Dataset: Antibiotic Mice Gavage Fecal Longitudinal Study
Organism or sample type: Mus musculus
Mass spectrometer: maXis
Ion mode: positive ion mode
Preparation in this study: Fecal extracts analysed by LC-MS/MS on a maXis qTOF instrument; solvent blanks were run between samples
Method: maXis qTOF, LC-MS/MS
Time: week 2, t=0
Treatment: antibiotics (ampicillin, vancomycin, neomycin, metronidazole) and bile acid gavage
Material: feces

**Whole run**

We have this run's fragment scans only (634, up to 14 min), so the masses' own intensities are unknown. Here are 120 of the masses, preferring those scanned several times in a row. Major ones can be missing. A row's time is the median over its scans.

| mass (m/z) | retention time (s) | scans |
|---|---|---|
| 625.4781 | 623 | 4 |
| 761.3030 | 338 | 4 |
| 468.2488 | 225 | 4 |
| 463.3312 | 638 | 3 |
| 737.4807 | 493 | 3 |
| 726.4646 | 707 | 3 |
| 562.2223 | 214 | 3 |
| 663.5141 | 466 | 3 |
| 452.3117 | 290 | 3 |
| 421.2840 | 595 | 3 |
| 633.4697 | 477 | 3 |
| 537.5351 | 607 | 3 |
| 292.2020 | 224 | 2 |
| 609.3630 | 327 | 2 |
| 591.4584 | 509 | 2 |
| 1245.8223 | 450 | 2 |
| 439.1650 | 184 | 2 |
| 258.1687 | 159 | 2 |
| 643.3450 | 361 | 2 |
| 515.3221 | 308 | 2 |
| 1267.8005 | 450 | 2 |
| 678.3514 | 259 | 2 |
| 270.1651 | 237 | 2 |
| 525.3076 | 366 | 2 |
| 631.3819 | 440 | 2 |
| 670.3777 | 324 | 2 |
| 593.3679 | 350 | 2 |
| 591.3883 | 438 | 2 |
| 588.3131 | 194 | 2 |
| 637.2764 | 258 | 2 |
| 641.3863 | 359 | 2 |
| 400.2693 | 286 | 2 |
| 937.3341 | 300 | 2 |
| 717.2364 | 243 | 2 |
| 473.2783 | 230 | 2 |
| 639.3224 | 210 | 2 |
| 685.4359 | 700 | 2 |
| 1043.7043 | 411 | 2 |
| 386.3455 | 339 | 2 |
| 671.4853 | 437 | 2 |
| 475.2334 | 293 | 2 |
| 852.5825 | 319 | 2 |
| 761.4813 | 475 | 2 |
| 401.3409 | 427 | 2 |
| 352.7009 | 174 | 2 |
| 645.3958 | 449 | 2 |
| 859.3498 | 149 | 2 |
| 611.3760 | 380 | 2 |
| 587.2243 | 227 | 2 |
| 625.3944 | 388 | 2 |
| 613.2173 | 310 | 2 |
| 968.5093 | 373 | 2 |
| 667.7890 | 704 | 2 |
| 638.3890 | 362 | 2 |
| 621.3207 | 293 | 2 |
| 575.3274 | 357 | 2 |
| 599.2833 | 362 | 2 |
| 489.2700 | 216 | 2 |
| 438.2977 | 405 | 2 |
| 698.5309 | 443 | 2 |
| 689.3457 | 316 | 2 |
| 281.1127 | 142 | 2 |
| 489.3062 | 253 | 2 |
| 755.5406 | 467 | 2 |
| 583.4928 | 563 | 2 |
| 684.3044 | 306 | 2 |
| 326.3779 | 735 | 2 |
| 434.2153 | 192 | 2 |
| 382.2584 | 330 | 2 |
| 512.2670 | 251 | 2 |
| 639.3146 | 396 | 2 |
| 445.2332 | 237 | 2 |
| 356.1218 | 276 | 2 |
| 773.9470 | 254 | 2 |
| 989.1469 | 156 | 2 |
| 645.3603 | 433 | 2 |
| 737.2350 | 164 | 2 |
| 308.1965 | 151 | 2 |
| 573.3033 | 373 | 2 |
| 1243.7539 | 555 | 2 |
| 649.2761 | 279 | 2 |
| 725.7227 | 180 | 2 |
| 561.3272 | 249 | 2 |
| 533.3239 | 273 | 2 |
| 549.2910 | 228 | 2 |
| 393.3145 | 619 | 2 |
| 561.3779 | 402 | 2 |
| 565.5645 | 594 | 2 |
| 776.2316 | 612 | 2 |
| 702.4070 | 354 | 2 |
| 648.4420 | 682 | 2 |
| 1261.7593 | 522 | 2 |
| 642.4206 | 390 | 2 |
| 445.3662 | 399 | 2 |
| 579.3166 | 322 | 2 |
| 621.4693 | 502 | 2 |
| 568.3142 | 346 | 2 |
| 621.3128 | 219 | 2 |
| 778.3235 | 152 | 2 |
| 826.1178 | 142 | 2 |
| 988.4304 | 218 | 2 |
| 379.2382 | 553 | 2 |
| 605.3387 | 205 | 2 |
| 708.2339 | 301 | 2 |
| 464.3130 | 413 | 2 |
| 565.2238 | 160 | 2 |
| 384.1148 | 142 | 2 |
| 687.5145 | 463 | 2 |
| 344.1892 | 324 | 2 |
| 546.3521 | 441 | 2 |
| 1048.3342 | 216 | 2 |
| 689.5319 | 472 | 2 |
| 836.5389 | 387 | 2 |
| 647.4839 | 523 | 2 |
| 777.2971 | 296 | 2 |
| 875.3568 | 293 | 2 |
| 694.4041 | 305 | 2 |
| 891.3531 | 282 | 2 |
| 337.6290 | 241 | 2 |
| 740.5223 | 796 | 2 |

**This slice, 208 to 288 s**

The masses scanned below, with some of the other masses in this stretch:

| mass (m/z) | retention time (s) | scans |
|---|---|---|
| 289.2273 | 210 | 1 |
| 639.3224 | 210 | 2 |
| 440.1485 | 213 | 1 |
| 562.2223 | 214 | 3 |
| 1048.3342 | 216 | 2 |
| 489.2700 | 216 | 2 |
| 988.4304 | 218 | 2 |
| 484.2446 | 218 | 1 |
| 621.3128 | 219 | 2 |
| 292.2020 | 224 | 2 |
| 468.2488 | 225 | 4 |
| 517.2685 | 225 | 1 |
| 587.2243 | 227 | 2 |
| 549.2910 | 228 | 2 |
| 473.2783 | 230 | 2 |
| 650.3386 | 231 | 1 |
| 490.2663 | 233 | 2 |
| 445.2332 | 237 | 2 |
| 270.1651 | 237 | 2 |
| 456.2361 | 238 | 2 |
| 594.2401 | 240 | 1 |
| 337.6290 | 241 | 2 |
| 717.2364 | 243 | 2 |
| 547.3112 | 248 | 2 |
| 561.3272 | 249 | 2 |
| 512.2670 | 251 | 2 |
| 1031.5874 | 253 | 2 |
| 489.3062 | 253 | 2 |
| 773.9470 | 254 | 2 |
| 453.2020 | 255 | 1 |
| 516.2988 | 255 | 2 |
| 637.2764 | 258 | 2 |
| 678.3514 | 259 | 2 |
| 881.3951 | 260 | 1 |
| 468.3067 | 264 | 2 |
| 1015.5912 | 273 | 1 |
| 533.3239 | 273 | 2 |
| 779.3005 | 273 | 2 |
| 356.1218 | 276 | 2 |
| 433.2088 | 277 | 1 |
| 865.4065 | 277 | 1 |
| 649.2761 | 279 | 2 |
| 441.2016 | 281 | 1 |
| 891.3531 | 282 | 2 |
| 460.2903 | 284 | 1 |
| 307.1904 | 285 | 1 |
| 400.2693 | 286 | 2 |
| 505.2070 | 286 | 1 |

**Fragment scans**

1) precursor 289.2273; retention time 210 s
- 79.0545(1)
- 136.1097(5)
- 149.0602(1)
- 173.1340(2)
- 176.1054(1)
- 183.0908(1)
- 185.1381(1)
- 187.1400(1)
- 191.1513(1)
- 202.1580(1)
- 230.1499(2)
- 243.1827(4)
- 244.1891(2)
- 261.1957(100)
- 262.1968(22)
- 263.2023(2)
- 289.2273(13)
C18H29N2O+; most likely C18H28N2O as [M+H]+. No structure assigned. A better scan would help confirm this. Confidence 0.72.
Annotated peaks:
261.1957 = C16H25N2O+ loss of C2H4
289.2273 = C18H29N2O+ precursor

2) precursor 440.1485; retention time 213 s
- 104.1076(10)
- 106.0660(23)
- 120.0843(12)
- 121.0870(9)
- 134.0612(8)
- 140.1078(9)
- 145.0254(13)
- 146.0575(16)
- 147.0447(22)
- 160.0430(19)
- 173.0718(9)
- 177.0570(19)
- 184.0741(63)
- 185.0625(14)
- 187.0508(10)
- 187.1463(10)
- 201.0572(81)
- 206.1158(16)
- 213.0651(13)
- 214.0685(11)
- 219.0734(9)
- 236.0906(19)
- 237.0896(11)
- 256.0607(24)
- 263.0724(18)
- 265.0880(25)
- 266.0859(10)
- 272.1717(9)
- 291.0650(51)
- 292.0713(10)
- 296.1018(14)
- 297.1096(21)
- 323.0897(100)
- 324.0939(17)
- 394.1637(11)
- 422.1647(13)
Candidate ion formulas, none certain: C19H26N3O7S+ 0.27. Fragments with one fitting formula: 140.1078 C8H14NO+, 106.0660 C7H8N+, 104.1076 C5H14NO+.

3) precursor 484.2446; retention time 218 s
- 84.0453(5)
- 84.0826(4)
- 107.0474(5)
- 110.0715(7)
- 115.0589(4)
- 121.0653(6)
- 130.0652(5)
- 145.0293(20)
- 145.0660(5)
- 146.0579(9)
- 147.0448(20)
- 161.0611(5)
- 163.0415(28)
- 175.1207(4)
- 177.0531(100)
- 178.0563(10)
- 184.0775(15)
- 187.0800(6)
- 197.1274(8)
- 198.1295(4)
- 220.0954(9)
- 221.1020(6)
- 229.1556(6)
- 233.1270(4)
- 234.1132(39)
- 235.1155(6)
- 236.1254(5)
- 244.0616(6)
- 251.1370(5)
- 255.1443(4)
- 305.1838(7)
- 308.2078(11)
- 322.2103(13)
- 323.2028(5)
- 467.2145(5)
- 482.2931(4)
C26H34N3O6+; most likely C26H33N3O6 as [M+H]+. No structure assigned. Confidence 0.83.
Annotated peaks:
84.0453 = C4H6NO+
110.0715 = C5H8N3+
121.0653 = C8H9O+
130.0652 = C9H8N+
145.0293 = C9H5O2+
147.0448 = C9H7O2+
177.0531 = C8H7N3O2+•
197.1274 = C10H17N2O2+
220.0954 = C12H14NO3+
221.1020 = C9H17O6+
229.1556 = C11H21N2O3+
233.1270 = C13H17N2O2+
234.1132 = C13H16NO3+
244.0616 = C13H10NO4+

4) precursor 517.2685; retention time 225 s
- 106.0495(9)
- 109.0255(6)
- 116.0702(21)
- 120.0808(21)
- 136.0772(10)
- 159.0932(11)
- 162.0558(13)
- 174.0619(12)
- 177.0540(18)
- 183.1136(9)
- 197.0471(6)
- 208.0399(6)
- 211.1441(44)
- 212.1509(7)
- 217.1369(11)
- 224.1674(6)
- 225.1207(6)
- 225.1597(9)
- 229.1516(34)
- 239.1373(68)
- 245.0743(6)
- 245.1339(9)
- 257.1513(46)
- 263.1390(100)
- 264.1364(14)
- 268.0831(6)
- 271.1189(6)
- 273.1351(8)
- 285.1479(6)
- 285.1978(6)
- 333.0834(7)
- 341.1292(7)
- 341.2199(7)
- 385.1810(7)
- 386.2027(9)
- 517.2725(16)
Fragments with one fitting formula: 120.0808 C8H10N+, 116.0702 C5H10NO2+, 106.0495 C3H8NO3+. Often a marker: 120.0808 (phenylalanine immonium); isomers are possible.

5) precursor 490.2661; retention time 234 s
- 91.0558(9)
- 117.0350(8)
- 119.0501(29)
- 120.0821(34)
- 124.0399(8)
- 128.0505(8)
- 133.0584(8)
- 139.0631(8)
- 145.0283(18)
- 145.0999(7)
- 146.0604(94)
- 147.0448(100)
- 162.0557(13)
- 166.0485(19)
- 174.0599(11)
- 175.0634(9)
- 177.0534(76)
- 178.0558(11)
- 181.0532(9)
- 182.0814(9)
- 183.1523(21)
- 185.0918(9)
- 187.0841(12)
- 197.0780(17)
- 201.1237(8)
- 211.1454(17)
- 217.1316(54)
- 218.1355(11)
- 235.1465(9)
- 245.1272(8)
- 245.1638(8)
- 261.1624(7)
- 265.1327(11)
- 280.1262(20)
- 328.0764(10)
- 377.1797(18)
C24H36N5O6+; most likely C24H35N5O6 as [M+H]+. No structure assigned. Confidence 0.92.
Annotated peaks:
119.0501 = C8H7O+
124.0399 = C6H6NO2+
128.0505 = C9H6N+
145.0283 = C9H5O2+
146.0604 = C9H8NO+
147.0448 = C9H7O2+
162.0557 = C9H8NO2+
166.0485 = C6H6N4O2+•
182.0814 = C9H12NO3+
185.0918 = C8H13N2O3+
197.0780 = C5H13N2O6+
201.1237 = C9H17N2O3+
211.1454 = C11H19N2O2+
235.1465 = C18H19+
245.1638 = C15H21N2O+
261.1624 = C20H21+
265.1327 = C17H17N2O+
280.1262 = C8H18N5O6+
377.1797 = C18H25N4O5+

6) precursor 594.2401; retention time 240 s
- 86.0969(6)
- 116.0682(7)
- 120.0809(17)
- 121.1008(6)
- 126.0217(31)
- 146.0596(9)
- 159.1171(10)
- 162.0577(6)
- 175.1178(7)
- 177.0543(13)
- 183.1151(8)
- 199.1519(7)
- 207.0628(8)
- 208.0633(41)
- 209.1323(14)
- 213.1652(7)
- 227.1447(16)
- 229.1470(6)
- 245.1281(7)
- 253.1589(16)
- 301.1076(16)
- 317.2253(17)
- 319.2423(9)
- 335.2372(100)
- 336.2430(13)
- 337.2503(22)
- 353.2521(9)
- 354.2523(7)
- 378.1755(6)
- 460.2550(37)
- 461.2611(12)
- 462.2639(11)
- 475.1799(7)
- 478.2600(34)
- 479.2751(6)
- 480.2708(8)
Composition C26H44NO10S2+; not identified further. Confidence 1.00. Class: Steroids and steroid derivatives.
Annotated peaks:
86.0969 = C5H12N+
120.0809 = C8H10N+
121.1008 = C9H13+
126.0217 = C2H8NO3S+
146.0596 = C9H8NO+
159.1171 = C12H15+
162.0577 = C6H12NO2S+
177.0543 = C10H9O3+
199.1519 = C12H23S+
208.0633 = C7H14NO4S+
209.1323 = C16H17+
253.1589 = C18H21O+
317.2253 = C24H29+
319.2423 = C24H31+
335.2372 = C24H31O+

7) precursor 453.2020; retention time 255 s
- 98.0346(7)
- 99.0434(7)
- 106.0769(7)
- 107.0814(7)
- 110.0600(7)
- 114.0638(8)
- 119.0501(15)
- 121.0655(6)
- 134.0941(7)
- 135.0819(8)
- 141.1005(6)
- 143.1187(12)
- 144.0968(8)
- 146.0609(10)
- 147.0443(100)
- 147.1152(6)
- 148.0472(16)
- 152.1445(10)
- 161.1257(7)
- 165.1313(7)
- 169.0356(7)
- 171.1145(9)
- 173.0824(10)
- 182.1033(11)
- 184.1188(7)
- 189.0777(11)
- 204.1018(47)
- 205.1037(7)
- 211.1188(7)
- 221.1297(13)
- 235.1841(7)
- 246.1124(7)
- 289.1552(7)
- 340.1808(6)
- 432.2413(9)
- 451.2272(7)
Composition C25H29N2O6+; not identified further. Confidence 0.93.
Annotated peaks:
99.0434 = C5H7O2+
107.0814 = C3H11N2O2+
110.0600 = C6H8NO+
119.0501 = C8H7O+
121.0655 = C8H9O+
143.1187 = C7H15N2O+
146.0609 = C9H8NO+
147.0443 = C9H7O2+
182.1033 = C6H16NO5+
189.0777 = C11H11NO2+•
204.1018 = C12H14NO2+
211.1188 = C8H19O6+
221.1297 = C12H17N2O2+
246.1124 = C14H16NO3+
289.1552 = C16H21N2O3+

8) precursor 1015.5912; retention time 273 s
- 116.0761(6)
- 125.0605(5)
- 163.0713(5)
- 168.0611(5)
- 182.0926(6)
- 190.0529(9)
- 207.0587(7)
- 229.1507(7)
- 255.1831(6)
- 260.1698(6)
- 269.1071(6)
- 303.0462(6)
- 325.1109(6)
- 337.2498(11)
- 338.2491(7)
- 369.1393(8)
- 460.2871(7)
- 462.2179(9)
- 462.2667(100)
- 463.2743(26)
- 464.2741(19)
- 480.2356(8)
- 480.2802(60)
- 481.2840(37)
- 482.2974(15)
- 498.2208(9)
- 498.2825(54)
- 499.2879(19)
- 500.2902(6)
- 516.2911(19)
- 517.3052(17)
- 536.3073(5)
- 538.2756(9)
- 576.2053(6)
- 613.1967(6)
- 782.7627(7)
Fragments with one fitting formula: 125.0605 C7H9O2+.

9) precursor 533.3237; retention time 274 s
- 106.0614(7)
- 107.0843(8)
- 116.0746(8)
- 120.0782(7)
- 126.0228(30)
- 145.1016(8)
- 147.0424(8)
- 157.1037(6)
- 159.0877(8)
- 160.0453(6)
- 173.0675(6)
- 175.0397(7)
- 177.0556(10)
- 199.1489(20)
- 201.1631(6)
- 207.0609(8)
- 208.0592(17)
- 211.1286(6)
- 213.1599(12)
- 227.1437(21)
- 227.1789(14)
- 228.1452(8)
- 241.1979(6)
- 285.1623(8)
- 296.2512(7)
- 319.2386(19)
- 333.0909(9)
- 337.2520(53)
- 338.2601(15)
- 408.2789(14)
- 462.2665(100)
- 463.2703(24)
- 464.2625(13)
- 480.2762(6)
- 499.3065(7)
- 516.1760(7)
Formula C26H45NO7S, ion [M+NH4]+. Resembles Taurocholic acid (C(CC(C)C1CCC2C3C(O)CC4CC(O)CCC4(C)C3CC(O)C12C)C(=O)NCCS(=O)(=O)O) but not peak for peak; possibly an isomer. (Steroids and steroid derivatives).
Annotated peaks:
126.0228 = C2H8NO3S+
145.1016 = C11H13+
199.1489 = C15H19+
201.1631 = C15H21+
208.0592 = C10H10NO4+
213.1599 = C11H21N2O2+
227.1437 = C16H19O+
227.1789 = C17H23+
241.1979 = C15H29S+
319.2386 = C19H31N2O2+
338.2601 = C24H34O+•
462.2665 = C26H40NO4S+
480.2762 = C26H42NO5S+ loss of 2 H2O + NH3

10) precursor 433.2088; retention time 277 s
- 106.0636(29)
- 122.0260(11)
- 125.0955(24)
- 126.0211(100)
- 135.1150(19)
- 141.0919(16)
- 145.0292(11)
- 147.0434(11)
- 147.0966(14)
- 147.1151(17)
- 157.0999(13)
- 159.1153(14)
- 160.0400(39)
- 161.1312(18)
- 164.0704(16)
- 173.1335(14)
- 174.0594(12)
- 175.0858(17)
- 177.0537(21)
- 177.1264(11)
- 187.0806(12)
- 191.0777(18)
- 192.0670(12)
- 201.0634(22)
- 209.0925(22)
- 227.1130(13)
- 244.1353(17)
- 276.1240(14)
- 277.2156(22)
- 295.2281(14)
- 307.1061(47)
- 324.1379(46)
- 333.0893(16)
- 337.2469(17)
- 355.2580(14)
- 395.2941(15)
Fragments with one fitting formula: 173.1335 C13H17+, 141.0919 C8H13O2+.

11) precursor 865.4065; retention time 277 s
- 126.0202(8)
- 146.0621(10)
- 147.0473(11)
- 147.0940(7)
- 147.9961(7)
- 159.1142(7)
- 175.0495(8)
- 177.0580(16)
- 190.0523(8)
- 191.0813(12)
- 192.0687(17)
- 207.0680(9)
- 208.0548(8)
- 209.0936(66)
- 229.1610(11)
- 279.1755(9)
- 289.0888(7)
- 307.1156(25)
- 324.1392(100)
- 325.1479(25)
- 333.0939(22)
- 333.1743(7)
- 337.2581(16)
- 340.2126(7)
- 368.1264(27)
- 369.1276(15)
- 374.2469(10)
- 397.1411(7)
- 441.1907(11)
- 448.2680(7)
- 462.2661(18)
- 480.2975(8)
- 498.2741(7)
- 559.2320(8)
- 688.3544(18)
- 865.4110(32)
Not annotated.

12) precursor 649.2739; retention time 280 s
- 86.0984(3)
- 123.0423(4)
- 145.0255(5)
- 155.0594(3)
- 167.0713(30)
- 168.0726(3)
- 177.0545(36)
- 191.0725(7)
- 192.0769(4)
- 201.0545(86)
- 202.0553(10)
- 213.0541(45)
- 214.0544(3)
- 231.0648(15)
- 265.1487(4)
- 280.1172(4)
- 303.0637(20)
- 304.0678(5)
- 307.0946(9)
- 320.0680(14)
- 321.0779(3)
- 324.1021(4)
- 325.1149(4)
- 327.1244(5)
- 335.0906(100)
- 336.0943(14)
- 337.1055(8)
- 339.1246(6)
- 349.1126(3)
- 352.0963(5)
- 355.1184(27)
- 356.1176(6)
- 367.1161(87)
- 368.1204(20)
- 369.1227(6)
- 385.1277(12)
C35H41N2O10+; most likely C35H40N2O10 as [M+H]+. No structure assigned. Confidence 0.84.
Annotated peaks:
167.0713 = C9H11O3+
177.0545 = C10H9O3+
201.0545 = C12H9O3+
213.0541 = C13H9O3+
231.0648 = C13H11O4+
303.0637 = C19H11O4+
307.0946 = C19H15O4+
320.0680 = C19H12O5+•
327.1244 = C19H19O5+
335.0906 = C20H15O5+
337.1055 = C20H17O5+
352.0963 = C23H14NO3+
355.1184 = C20H19O6+
367.1161 = C21H19O6+
385.1277 = C21H21O7+
Structure candidates for C35H40N2O10 [M+H]+, most likely first:
10% COc1cc(C=CC(=O)NCCCCNC(=O)C=Cc2cc(OC)c3c(c2)C(CO)C(c2cc(OC)c(O)c(OC)c2)O3)ccc1O (in silico)
90% other

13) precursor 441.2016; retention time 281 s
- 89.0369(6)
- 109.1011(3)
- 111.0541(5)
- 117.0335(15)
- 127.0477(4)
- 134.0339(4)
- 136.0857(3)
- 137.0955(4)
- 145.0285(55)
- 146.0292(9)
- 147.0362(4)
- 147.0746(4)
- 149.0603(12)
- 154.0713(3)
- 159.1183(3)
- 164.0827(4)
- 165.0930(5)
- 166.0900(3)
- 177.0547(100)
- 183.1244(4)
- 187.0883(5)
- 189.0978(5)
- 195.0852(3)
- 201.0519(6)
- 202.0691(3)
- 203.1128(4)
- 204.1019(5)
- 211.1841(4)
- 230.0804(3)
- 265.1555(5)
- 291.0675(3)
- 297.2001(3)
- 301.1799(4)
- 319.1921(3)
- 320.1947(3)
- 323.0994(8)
[M+H]+ of C24H28N2O6; best candidate, uncertain: Diferuloyl putrescine, COc1cc(C=CC(=O)NCCCCNC(=O)C=Cc2ccc(O)c(OC)c2)ccc1O. Confidence 0.51. Class: Cinnamic acids and derivatives.
Annotated peaks:
117.0335 = C8H5O+
145.0285 = C9H5O2+
149.0603 = C9H9O2+
177.0547 = C10H9O3+
204.1019 = C12H14NO2+
265.1555 = C14H21N2O3+
Structure candidates for C24H28N2O6 [M+H]+, most likely first:
51% Diferuloyl putrescine, COc1cc(C=CC(=O)NCCCCNC(=O)C=Cc2ccc(O)c(OC)c2)ccc1O
6% COc1cc(C=CC(=O)N(CCCCN)C(=O)C=Cc2ccc(O)c(OC)c2)ccc1O
4% COc1ccc(C=CC(=O)NCCCCNC(=O)C=Cc2ccc(OC)c(O)c2)cc1O
39% other

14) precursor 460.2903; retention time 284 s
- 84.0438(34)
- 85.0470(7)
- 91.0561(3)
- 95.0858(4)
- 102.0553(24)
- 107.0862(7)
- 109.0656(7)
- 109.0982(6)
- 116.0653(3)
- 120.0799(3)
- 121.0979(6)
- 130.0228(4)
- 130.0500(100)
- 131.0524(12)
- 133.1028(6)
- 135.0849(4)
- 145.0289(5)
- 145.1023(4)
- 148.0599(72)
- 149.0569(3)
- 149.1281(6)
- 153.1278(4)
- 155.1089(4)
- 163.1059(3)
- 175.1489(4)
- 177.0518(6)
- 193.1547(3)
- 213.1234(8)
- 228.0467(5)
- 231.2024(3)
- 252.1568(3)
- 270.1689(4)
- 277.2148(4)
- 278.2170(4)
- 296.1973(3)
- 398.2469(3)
C23H42NO8+; most likely C23H41NO8 as [M+H]+. No structure assigned. Confidence 0.80. Class: Carboxylic acids and derivatives.
Annotated peaks:
84.0438 = C4H6NO+
102.0553 = C4H8NO2+
107.0862 = C8H11+
109.0656 = C7H9O+
130.0500 = C5H8NO3+
145.0289 = C9H5O2+
148.0599 = C5H10NO4+
175.1489 = C13H19+

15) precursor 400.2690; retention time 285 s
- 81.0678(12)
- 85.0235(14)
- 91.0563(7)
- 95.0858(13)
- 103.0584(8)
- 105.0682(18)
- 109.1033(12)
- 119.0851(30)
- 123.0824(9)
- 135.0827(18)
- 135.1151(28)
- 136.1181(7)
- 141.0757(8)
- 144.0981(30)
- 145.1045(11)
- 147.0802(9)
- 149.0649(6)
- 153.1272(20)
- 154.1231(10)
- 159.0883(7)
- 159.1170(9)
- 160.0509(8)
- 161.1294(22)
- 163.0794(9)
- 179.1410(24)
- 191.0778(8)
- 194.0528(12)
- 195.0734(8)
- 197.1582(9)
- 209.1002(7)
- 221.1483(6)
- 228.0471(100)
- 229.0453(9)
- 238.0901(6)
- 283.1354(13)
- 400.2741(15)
Tentative composition C21H38NO6+. Some main peaks are unassigned, so the spectrum may be mixed.

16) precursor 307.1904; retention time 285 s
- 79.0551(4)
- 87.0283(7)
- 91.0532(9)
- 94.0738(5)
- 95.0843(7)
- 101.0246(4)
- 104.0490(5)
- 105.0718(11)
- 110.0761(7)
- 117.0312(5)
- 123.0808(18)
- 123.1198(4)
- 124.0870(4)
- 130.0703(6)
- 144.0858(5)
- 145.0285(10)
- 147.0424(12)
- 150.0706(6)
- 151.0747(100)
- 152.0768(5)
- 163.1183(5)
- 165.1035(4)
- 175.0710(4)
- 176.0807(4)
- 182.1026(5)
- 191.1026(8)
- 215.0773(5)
C18H27O4+; most likely C18H26O4 as [M+H]+. No structure assigned. Confidence 0.80.
Annotated peaks:
79.0551 = C6H7+
91.0532 = C7H7+
123.0808 = C8H11O+
145.0285 = C9H5O2+
151.0747 = C9H11O2+
Structure candidates for C18H26O4 [M+H]+, most likely first:
39% 5'-Carboxy-gamma-chromanol, Cc1c(O)cc2c(c1C)OC(C)(CCCC(C)C(=O)O)CC2
61% other

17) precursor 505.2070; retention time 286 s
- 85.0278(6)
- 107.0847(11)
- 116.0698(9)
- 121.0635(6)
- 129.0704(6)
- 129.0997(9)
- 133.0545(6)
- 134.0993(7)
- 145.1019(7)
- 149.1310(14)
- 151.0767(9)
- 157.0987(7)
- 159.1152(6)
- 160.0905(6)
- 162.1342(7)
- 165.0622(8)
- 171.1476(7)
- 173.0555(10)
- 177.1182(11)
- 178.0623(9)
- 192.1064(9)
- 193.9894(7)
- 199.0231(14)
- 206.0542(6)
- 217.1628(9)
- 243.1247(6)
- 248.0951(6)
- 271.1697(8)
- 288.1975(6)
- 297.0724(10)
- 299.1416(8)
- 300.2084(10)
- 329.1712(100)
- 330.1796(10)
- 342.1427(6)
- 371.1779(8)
Tentative composition C24H34NaO10+. A better scan would help confirm this. Confidence 0.83.
Annotated peaks:
85.0278 = C4H5O2+
107.0847 = C8H11+
129.0704 = C10H9+
145.1019 = C11H13+
199.0231 = C8H7O6+
271.1697 = C18H23O2+
297.0724 = C15H14NaO5+
299.1416 = C22H19O+
300.2084 = C20H28O2+•
329.1712 = C18H26NaO4+

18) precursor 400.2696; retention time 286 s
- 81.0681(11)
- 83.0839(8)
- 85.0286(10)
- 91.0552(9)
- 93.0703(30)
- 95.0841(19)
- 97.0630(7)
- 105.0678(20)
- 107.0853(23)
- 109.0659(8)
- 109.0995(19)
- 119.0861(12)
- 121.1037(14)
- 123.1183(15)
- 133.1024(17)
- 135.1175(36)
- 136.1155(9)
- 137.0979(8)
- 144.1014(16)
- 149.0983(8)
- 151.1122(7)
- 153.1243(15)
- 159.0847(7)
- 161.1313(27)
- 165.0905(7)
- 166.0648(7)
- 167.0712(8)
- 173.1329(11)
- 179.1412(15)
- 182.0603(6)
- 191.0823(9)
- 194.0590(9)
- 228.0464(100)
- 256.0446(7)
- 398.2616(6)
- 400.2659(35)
Tentative composition C21H38NO6+. A better scan would help confirm this.

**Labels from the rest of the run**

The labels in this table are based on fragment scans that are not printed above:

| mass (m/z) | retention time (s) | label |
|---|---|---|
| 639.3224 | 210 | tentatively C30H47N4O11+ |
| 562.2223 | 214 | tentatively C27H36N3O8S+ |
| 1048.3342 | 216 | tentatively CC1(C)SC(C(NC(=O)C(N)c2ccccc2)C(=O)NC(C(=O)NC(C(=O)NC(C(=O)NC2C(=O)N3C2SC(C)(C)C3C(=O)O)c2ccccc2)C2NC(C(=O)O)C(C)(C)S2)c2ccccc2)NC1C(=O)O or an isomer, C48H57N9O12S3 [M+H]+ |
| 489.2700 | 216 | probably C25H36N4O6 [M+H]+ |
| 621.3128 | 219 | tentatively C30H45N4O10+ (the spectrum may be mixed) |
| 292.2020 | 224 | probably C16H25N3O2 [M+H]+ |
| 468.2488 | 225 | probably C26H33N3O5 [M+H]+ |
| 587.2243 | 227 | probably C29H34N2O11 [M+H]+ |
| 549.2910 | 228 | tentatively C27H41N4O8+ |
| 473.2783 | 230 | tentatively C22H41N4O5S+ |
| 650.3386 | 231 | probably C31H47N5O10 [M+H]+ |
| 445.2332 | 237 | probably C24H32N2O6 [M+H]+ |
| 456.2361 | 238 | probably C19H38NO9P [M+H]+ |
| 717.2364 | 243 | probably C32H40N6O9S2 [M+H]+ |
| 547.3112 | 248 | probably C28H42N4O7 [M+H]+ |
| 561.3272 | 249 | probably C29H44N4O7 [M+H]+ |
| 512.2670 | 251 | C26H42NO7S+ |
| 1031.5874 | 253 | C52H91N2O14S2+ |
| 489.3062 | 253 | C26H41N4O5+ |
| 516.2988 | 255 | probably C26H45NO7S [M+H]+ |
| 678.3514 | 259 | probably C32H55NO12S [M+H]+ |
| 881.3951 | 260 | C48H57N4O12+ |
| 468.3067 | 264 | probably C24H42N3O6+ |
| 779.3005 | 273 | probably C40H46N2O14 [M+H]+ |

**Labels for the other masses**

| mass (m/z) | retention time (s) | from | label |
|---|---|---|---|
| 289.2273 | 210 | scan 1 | probably C18H28N2O [M+H]+ |
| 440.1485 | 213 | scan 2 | unknown |
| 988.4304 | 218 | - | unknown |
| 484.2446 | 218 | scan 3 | probably C26H33N3O6 [M+H]+ |
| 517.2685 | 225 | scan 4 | unknown |
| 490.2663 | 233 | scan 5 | probably C24H35N5O6 [M+H]+ |
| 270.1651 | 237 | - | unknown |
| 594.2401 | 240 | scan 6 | C26H44NO10S2+ |
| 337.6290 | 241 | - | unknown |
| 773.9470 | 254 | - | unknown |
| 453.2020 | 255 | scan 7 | C25H29N2O6+ |
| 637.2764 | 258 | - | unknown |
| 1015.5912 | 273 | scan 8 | unknown |
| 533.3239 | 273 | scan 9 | tentatively Taurocholic acid or an isomer, C26H45NO7S [M+NH4]+ |
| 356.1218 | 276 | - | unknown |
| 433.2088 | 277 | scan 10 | unknown |
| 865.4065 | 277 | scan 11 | unknown |
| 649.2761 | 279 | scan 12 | probably C35H40N2O10 [M+H]+ |
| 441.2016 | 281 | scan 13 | tentatively Diferuloyl putrescine, C24H28N2O6 [M+H]+ |
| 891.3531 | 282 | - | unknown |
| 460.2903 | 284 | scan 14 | probably C23H41NO8 [M+H]+ |
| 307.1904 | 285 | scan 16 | probably C18H26O4 [M+H]+ |
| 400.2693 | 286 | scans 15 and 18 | tentatively C21H38NO6+ (the spectrum may be mixed) |
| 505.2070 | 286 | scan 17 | tentatively C24H34NaO10+ |